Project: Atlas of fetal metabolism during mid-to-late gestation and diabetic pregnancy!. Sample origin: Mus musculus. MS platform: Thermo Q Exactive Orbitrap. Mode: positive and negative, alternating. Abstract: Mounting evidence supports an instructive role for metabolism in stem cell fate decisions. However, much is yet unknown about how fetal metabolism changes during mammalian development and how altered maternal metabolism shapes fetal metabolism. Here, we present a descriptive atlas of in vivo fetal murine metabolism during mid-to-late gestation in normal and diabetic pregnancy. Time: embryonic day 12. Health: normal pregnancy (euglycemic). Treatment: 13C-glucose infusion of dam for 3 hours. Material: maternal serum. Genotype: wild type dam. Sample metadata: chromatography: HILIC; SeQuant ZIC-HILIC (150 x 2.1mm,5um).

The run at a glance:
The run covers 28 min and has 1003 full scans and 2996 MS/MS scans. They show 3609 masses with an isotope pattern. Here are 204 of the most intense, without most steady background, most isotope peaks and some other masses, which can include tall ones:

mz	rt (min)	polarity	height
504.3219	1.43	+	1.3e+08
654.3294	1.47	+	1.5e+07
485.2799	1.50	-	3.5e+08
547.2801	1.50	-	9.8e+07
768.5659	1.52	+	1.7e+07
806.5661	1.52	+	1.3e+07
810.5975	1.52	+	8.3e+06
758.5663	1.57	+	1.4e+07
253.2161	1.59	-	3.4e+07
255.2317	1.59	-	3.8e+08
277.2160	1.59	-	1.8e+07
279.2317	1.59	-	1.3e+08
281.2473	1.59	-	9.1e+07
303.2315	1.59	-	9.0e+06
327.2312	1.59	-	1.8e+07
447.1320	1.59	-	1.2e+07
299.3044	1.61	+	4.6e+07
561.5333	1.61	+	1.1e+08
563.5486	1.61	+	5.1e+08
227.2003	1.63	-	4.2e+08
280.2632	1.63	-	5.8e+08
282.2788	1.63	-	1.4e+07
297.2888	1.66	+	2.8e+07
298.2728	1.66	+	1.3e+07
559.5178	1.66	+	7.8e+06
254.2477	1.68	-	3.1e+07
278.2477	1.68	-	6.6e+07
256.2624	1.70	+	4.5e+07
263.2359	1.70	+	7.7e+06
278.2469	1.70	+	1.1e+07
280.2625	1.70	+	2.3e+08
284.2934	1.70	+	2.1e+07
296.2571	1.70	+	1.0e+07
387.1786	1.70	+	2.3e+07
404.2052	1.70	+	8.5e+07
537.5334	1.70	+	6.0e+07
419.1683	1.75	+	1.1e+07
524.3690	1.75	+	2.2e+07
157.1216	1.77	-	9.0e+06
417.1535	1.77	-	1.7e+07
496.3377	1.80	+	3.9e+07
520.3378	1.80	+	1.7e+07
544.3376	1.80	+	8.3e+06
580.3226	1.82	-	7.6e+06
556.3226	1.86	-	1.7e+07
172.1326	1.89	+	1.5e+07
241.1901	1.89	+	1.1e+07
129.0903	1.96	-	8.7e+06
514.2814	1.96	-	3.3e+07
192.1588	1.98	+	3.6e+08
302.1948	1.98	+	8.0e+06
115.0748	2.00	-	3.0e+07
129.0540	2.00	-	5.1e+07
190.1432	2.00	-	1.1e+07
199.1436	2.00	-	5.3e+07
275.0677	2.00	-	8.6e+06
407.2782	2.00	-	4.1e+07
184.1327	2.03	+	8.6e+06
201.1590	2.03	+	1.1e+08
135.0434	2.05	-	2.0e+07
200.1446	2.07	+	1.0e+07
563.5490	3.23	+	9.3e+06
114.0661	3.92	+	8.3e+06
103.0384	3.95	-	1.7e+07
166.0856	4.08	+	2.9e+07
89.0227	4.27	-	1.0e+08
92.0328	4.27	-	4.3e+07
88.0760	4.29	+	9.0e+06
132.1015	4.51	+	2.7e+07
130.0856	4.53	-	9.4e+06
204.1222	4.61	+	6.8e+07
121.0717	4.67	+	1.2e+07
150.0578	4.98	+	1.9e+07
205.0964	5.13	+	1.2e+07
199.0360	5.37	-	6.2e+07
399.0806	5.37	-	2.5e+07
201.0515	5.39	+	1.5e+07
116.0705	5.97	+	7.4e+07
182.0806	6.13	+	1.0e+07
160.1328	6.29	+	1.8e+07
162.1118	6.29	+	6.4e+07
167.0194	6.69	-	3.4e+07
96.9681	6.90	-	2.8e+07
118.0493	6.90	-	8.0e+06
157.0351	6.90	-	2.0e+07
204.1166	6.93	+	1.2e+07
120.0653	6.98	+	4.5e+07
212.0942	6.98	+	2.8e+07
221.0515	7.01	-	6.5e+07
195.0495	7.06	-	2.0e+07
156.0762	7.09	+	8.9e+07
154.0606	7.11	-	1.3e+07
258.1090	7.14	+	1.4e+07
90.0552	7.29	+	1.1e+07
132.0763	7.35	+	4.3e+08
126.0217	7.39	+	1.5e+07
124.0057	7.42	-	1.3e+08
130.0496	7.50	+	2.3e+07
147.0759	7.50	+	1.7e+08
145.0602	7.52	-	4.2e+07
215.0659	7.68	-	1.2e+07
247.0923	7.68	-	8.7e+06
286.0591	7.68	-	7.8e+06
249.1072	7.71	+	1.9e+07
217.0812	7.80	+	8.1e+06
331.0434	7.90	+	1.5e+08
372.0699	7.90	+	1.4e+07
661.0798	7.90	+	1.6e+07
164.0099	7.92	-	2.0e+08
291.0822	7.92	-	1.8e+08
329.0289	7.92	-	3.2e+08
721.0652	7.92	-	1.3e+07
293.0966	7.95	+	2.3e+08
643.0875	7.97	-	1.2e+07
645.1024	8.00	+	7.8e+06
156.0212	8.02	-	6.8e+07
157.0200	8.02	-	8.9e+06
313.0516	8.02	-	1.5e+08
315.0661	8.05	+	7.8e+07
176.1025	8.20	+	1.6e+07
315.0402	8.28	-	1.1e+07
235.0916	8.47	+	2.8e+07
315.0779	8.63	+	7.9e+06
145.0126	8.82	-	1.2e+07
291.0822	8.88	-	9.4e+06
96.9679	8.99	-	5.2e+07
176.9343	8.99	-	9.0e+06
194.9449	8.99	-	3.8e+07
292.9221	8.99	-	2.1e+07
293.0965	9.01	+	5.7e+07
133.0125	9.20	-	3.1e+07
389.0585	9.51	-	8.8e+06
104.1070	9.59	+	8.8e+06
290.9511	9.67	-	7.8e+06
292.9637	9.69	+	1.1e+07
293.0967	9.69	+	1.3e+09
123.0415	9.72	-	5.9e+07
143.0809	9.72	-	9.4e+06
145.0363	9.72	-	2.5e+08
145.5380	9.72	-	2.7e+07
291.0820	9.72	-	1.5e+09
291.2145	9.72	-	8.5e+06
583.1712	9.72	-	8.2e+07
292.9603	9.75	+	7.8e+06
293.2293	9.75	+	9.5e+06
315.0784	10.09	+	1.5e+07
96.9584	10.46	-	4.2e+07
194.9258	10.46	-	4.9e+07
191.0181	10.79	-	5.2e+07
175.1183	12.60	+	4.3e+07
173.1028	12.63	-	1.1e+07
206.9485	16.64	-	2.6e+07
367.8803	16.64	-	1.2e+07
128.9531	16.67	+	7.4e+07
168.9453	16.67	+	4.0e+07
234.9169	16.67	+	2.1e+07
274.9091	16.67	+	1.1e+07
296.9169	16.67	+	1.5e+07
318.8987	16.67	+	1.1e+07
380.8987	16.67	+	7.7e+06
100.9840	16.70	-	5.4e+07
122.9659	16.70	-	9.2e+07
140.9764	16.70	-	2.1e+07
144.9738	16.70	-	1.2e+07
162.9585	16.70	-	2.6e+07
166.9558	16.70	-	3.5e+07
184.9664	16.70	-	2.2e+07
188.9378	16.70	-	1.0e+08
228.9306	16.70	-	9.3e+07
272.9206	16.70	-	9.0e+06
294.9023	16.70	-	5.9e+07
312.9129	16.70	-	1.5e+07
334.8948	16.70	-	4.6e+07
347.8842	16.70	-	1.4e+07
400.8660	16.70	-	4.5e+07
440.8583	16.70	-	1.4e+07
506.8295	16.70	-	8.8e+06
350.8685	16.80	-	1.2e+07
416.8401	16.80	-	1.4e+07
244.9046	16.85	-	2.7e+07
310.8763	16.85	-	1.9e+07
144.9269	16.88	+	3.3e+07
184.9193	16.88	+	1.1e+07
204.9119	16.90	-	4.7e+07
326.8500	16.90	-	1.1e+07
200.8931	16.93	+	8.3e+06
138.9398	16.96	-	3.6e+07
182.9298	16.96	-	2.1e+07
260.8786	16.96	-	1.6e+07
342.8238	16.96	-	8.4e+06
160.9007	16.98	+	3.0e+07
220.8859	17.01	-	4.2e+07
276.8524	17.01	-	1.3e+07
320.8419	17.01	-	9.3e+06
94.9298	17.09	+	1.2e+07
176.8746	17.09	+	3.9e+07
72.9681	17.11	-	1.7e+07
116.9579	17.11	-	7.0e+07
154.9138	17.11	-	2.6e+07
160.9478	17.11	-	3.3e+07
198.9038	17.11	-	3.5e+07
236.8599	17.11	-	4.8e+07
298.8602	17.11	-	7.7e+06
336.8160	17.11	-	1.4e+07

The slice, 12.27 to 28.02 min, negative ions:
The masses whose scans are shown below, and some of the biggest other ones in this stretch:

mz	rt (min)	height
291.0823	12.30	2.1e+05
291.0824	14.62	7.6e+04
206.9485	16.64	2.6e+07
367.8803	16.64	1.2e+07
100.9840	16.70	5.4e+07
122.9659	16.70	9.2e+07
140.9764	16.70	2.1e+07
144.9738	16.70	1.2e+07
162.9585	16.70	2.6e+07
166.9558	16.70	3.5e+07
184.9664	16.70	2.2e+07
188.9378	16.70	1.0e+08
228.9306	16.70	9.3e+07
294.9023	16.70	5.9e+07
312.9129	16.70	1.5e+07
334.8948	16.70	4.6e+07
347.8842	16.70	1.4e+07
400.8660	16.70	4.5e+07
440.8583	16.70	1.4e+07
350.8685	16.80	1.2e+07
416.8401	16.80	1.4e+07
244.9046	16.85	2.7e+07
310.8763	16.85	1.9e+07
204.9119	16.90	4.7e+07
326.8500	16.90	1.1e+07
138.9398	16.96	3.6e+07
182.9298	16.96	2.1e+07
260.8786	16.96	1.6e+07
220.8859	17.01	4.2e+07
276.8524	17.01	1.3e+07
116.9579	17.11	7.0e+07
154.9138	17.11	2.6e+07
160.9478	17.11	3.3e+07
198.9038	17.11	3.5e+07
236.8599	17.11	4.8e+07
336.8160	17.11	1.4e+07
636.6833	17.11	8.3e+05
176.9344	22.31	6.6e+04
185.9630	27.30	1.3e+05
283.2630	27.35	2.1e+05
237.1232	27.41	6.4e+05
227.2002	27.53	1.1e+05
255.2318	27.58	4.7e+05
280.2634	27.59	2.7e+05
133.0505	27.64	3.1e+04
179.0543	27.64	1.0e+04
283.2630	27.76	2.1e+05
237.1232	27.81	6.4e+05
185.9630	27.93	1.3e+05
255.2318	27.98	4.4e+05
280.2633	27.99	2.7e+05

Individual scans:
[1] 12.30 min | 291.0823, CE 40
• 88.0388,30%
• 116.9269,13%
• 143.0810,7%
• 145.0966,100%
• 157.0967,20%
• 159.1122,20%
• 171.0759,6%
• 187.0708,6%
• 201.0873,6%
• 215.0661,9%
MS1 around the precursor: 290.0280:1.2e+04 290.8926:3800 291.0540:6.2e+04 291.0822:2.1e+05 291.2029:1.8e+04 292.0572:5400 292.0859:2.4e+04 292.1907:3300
[M-H]- of C10H16N2O8; best candidate, uncertain: EDTA, O=C(O)CN(CCN(CC(=O)O)CC(=O)O)CC(=O)O.

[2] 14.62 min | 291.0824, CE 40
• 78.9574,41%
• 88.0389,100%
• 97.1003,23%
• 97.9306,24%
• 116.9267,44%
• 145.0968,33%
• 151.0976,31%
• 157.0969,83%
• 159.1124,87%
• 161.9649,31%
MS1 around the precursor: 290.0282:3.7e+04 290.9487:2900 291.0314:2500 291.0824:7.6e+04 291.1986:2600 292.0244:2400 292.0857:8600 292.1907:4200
The ion is C10H15N2O8-.

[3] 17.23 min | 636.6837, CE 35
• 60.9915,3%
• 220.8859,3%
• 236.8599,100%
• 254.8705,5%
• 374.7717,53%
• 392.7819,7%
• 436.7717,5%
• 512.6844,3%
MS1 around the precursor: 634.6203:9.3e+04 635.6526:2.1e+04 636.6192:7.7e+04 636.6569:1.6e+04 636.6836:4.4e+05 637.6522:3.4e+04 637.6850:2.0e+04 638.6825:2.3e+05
Likely inorganic or metal-containing ion.

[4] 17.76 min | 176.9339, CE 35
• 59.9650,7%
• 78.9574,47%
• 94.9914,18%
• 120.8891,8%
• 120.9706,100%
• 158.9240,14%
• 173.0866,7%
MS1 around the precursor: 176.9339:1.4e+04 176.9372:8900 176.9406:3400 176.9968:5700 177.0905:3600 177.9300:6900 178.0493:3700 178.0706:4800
Likely inorganic or metal-containing ion. The spectrum may be mixed.

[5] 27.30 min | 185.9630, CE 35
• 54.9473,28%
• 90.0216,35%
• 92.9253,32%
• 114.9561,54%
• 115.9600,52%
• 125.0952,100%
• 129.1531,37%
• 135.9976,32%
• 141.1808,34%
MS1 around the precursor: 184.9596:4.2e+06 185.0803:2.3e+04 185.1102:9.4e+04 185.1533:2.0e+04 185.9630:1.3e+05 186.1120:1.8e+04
Likely inorganic or metal-containing ion. This scan alone may not settle the call.

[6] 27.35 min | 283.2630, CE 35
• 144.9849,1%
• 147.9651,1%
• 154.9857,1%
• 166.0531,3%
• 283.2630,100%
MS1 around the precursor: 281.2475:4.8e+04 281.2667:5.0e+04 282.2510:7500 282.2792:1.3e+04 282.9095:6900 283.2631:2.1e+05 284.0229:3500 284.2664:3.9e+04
The ion is C18H35O2-.

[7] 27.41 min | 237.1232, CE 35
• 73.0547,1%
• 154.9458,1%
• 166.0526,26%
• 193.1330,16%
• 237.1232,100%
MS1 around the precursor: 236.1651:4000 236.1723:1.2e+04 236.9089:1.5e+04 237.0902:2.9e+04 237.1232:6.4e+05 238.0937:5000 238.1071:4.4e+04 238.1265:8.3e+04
Tentative composition C12H17N2O3-. This scan alone may not settle the call.

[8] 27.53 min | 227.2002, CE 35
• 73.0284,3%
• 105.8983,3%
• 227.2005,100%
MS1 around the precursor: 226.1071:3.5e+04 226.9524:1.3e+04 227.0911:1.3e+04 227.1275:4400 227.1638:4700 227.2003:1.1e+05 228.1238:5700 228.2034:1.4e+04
Tentative composition C14H27O2-. This scan alone may not settle the call.

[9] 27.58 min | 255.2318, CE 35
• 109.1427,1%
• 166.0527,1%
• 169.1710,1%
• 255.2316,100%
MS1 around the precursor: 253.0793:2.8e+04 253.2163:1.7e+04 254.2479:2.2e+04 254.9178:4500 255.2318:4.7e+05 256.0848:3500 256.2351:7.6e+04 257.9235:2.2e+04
Tentative composition C16H31O2-.

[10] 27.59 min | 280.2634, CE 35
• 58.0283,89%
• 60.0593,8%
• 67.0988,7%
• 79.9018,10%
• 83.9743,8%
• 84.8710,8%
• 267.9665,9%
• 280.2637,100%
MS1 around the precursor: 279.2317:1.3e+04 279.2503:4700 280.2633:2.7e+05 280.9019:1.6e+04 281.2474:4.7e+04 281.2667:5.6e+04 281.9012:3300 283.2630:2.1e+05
Tentative composition C18H34NO-.

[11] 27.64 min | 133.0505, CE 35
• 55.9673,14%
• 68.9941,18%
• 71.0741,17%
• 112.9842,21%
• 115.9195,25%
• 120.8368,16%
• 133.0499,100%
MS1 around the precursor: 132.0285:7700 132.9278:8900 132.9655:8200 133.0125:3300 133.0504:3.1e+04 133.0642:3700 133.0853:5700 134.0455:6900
Tentative composition C5H9O4-. This scan alone may not settle the call.

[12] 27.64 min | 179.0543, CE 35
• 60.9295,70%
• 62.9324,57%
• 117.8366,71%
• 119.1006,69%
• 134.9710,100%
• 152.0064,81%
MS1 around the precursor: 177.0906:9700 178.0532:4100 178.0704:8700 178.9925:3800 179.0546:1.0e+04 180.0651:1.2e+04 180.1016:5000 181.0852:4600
Tentative composition C6H11O6-. Another ion of the same compound would help confirm this. Some main peaks are unassigned, so the spectrum may be mixed.

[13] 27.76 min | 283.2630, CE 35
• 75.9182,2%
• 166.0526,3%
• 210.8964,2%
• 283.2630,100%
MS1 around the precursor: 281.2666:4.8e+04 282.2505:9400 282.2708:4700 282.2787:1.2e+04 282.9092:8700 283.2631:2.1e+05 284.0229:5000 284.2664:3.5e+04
The ion is C18H35O2-.

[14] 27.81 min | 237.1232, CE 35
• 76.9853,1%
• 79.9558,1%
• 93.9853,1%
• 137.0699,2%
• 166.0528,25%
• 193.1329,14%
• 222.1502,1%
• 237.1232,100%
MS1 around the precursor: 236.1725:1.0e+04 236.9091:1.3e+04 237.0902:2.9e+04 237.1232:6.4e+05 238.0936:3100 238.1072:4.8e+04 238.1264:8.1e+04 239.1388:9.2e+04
Tentative composition C12H17N2O3-. This scan alone may not settle the call.

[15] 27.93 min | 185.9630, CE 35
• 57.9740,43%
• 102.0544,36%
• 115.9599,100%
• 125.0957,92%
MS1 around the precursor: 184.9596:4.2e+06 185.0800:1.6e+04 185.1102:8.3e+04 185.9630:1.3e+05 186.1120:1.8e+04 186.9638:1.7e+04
Likely inorganic or metal-containing ion. This scan alone may not settle the call.

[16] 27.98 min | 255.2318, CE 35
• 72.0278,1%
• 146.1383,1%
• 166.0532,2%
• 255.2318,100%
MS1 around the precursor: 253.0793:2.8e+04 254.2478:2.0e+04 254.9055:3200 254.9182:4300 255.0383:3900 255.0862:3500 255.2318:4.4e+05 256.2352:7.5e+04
Tentative composition C16H31O2-.

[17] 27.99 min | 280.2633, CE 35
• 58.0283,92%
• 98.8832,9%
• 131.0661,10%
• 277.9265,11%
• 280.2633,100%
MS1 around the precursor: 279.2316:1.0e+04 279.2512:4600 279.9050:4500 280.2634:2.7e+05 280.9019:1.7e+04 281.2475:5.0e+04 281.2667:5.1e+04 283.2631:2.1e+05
Tentative composition C18H34NO-.

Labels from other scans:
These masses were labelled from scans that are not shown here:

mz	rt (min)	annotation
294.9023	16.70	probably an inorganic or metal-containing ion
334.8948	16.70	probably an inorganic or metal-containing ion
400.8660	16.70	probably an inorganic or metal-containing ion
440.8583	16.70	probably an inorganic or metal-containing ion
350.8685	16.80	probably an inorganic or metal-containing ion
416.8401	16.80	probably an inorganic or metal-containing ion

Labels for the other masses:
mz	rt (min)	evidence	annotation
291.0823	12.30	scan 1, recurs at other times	tentatively EDTA, C10H16N2O8 [M-H]-, usually a lab contaminant (perhaps background, or a peak's tail)
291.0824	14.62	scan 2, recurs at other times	probably C10H15N2O8- (perhaps background, or a peak's tail)
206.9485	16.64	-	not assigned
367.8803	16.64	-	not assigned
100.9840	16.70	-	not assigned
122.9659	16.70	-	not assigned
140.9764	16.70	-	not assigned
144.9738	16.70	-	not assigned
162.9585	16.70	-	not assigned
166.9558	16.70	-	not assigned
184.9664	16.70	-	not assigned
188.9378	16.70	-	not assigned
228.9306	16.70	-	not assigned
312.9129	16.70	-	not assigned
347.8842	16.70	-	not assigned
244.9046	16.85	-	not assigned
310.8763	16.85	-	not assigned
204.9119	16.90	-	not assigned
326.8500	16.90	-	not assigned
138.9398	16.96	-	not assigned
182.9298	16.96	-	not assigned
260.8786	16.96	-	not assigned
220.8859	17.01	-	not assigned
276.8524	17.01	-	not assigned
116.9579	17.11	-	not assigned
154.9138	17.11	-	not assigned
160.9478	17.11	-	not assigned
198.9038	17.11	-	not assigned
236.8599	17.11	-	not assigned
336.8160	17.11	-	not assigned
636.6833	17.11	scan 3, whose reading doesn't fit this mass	not assigned
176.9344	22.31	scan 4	probably an inorganic or metal-containing ion
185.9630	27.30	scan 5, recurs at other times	probably an inorganic or metal-containing ion (perhaps background, or a peak's tail)
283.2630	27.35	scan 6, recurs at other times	probably C18H35O2- (perhaps background, or a peak's tail)
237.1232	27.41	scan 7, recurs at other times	tentatively C12H17N2O3- (perhaps background, or a peak's tail)
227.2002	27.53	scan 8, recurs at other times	tentatively C14H27O2- (perhaps background, or a peak's tail)
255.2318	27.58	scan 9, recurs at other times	tentatively C16H31O2- (perhaps background, or a peak's tail)
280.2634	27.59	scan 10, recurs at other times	tentatively C18H34NO- (perhaps background, or a peak's tail)
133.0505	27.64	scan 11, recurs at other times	tentatively C5H9O4- (perhaps background, or a peak's tail)
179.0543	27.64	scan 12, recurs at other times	tentatively C6H11O6- (the spectrum may be mixed) (perhaps background, or a peak's tail)
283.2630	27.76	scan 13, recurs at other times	probably C18H35O2- (perhaps background, or a peak's tail)
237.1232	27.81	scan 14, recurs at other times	tentatively C12H17N2O3- (perhaps background, or a peak's tail)
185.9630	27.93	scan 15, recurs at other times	probably an inorganic or metal-containing ion (perhaps background, or a peak's tail)
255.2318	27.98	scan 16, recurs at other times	tentatively C16H31O2- (perhaps background, or a peak's tail)
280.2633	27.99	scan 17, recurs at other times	tentatively C18H34NO- (perhaps background, or a peak's tail)